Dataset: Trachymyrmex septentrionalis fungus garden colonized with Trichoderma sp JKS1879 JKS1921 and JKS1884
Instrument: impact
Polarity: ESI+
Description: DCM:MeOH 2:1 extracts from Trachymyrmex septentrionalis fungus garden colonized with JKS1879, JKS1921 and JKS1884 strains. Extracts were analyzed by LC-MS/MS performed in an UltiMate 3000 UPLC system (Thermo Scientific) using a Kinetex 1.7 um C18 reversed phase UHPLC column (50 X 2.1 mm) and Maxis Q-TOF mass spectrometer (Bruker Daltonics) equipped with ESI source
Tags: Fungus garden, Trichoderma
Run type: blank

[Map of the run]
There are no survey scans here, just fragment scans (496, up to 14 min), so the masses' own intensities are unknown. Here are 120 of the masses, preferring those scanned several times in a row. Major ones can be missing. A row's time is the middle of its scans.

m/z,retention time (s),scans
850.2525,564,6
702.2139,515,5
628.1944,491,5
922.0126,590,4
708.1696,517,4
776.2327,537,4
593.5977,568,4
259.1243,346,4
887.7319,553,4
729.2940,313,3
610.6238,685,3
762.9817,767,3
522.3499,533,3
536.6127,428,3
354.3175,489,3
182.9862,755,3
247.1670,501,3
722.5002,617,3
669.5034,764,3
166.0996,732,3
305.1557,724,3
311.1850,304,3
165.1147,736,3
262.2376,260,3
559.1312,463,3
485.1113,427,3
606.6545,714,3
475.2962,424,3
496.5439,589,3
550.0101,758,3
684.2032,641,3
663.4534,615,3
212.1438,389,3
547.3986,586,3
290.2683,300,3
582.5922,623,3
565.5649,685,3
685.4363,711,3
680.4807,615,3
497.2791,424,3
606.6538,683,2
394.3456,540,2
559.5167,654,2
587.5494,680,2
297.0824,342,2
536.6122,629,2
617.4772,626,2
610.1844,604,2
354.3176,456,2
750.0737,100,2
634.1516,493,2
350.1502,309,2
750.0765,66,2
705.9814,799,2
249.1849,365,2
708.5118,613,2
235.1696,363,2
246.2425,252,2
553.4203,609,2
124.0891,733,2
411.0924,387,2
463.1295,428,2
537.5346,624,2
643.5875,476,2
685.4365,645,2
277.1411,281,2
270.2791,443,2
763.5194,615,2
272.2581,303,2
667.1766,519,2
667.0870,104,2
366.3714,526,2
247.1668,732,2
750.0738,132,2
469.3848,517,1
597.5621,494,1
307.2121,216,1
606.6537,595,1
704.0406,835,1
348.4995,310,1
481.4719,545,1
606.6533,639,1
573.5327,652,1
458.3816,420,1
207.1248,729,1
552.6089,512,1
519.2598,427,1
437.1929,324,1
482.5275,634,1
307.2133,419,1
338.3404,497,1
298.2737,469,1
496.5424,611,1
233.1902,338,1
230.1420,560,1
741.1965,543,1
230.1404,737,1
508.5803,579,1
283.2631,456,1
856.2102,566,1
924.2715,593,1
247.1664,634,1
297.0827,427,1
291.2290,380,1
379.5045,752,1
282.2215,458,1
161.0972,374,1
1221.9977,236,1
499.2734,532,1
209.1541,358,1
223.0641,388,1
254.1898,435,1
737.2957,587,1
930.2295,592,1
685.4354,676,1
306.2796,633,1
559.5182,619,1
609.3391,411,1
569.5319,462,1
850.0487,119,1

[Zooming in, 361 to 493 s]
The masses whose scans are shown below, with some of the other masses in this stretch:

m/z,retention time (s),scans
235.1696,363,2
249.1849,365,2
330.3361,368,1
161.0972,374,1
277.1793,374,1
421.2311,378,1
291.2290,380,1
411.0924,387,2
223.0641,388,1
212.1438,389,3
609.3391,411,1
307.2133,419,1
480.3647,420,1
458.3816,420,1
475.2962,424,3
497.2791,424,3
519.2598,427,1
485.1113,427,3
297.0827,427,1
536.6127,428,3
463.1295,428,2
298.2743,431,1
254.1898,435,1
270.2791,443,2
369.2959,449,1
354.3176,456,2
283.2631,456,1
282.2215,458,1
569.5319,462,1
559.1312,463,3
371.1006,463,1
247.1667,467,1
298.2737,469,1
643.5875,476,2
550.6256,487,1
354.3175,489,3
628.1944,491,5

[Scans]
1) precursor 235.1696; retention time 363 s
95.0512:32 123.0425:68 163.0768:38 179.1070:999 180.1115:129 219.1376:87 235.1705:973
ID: Ion C15H23O2+, likely [M+H]+ of C15H22O2; structure open. This scan alone may not settle the call.
Peak formulas, by exact mass: 235.1705 precursor; 219.1376 C14H19O2+ (loss of CH4); 179.1070 C11H15O2+ (loss of C4H8)
Ranked candidates for C15H22O2 [M+H]+: 13% heptyl 2-methylbenzoate, CCCCCCCOC(=O)c1ccccc1C; 87% not listed

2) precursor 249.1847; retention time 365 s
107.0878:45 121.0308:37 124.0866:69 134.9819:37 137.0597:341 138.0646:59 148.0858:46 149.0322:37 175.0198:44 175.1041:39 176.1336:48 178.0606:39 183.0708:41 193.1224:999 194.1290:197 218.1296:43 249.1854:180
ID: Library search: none. Ranked ion formulas (unconfirmed): C16H25O2+ 0.48. Precursor loses C4H8 to 193.1224.

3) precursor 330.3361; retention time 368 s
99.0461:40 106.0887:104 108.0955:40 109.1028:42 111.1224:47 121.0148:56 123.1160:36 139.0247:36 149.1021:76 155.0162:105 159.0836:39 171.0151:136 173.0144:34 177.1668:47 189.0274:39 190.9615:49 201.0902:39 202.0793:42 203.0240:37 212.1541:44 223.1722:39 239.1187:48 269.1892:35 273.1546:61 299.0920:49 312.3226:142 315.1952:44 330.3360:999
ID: Tentative composition C20H44NO2+.

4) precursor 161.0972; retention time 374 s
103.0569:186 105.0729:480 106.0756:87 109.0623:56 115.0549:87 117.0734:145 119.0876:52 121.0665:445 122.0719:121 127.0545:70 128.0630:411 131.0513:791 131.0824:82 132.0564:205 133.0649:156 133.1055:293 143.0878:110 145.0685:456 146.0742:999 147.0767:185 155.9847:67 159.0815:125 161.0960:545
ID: Tentative composition C11H13O+. May be an in-source fragment.

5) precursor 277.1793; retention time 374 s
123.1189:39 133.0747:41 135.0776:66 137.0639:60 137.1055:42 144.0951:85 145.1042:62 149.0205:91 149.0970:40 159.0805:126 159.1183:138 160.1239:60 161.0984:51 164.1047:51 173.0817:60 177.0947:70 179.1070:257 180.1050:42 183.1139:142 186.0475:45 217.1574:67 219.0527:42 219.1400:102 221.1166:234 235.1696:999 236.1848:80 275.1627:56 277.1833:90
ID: Ion C17H25O3+, likely [M+H]+ of C17H24O3; structure open.
Peak formulas, by exact mass: 277.1833 precursor; 235.1696 C15H23O2+ (loss of C2H2O); 219.1400 C14H19O2+ (loss of C3H6O); 179.1070 C11H15O2+ (loss of C6H10O); 159.1183 C12H15+ (loss of C5H10O3); 159.0805 C11H11O+ (loss of C6H14O2); 149.0970 C10H13O+ (loss of C7H12O2)

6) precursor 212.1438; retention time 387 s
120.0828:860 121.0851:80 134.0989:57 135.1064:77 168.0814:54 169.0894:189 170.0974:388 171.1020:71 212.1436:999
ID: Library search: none. No formula scored well. Precursor loses C3H6 to 170.0974. Low-mass fragments fit 170.0974 C12H12N+.

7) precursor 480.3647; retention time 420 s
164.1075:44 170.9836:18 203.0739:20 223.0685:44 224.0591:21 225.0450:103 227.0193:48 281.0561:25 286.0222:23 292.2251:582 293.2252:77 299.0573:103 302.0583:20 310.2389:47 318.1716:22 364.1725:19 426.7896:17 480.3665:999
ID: Tentative composition C26H51NNaO5+. This ion alone may not settle the call.
Peak formulas, by exact mass: 480.3665 precursor; 292.2251 C16H31NNaO2+ (loss of C10H20O3); 164.1075 C10H14NO+

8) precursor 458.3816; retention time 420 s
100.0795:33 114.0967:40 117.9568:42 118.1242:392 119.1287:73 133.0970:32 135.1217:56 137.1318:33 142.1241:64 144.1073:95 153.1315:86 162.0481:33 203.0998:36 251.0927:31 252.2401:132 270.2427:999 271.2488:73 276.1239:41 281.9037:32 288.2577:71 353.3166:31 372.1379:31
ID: Tentative composition C26H52NO5+.
Peak formulas, by exact mass: 270.2427 C16H32NO2+ (loss of C10H20O3); 142.1241 C8H16NO+; 118.1242 C6H16NO+

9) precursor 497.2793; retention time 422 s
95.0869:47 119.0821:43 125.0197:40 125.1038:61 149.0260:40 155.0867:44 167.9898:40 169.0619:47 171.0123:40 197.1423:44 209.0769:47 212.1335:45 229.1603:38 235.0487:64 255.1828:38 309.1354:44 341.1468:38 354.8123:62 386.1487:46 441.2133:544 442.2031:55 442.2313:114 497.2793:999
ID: Ion formula C28H43NaO4P+; adduct and structure open. This ion alone may not settle the call.

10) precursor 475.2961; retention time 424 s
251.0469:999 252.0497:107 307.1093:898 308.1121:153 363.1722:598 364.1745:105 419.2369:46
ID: Ion C28H44O4P+, likely [M+H]+ of C28H43O4P; structure open. Class: Organic phosphoric acids and derivatives.
Peak formulas, by exact mass: 419.2369 C24H36O4P+ (loss of C4H8); 363.1722 C20H28O4P+ (loss of C8H16); 307.1093 C16H20O4P+ (loss of C12H24); 251.0469 C12H12O4P+

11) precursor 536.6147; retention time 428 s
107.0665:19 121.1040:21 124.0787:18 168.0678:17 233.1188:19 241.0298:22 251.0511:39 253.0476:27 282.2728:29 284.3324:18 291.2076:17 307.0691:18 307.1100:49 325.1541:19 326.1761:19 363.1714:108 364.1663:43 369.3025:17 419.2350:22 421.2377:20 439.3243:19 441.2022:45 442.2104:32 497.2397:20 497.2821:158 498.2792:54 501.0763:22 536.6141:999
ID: Tentative composition C37H78N+. This scan alone may not settle the call.

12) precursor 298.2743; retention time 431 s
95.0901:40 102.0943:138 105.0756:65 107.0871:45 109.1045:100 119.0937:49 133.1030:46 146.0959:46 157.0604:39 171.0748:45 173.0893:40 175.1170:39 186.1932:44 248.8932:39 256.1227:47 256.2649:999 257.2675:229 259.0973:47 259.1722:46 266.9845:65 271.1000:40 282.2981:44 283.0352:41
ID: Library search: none. Ranked ion formulas (unconfirmed): C18H36NO2+ 0.26. Precursor loses C2H2O to 256.2649.

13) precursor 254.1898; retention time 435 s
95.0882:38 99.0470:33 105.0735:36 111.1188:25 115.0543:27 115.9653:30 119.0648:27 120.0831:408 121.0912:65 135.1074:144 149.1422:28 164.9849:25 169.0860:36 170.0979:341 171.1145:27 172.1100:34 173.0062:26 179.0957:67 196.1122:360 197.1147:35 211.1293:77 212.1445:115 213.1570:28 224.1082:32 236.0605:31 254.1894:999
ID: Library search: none. No formula scored well. Precursor loses C3H6 to 212.1445. Low-mass fragments fit 170.0979 C12H12N+.

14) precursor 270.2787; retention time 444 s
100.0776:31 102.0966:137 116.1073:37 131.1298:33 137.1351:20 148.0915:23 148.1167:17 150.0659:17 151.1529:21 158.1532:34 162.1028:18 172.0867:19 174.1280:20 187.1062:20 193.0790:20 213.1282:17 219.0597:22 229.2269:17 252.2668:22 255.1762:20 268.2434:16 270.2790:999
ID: Ion C17H36NO+, likely [M+H]+ of C17H35NO; structure open.

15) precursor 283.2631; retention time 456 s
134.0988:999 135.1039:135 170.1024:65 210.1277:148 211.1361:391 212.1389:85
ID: Tentative composition C18H35O2+.

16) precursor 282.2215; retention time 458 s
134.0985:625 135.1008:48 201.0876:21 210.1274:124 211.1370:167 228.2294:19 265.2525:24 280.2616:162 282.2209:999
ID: Ion formula C20H28N+; adduct and structure open. This scan alone may not settle the call.

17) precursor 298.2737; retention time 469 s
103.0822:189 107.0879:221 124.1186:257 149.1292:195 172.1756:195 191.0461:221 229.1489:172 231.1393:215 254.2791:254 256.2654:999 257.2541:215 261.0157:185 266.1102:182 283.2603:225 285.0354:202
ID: Ion formula C18H36NO2+; adduct and structure open.

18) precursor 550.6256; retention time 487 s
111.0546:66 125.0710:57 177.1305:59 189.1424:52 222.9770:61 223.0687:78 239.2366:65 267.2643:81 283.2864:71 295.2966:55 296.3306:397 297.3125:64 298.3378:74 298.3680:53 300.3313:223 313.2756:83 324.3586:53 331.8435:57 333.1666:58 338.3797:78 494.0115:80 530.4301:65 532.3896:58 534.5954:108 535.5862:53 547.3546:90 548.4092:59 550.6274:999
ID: Tentative composition C38H80N+.

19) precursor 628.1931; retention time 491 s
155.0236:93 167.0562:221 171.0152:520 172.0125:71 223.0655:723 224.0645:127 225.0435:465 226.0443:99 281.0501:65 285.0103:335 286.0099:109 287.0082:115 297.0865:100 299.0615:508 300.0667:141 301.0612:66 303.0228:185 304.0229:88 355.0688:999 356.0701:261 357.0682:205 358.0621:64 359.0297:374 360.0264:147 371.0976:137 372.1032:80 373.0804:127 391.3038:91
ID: Reads as siloxane background ion.

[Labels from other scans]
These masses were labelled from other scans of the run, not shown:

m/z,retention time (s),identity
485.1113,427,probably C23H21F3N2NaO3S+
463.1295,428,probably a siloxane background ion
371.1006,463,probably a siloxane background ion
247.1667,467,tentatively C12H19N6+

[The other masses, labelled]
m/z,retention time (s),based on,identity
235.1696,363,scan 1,probably C15H22O2 [M+H]+
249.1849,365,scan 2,no label
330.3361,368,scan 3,tentatively C20H44NO2+
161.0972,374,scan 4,tentatively C11H13O+
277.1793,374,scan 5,probably C17H24O3 [M+H]+
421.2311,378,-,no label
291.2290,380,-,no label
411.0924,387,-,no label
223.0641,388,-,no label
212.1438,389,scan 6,no label
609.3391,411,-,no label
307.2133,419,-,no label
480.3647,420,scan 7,tentatively C26H51NNaO5+
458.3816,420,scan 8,tentatively C26H52NO5+
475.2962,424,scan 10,probably C28H43O4P [M+H]+
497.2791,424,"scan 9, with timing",probably [M+Na]+ of the molecule that gives 475.2962 (C28H43O4P)
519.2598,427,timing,probably [M+2Na-H]+ of the molecule that gives 475.2962 (C28H43O4P)
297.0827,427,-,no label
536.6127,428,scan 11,tentatively C37H78N+
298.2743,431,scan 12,no label
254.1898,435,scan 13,no label
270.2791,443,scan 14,probably C17H35NO [M+H]+
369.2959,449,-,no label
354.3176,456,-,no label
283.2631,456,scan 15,tentatively C18H35O2+
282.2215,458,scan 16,probably C20H28N+
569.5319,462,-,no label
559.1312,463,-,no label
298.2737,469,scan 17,probably C18H36NO2+
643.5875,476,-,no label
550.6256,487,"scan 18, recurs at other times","tentatively C38H80N+ (perhaps background, or a peak's tail)"
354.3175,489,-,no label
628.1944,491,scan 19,probably a siloxane background ion

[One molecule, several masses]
- At 424 s, 3 masses probably come from one molecule, C28H43O4P: 475.2962 [M+H]+, 497.2791 [M+Na]+ and 519.2598 [M+2Na-H]+.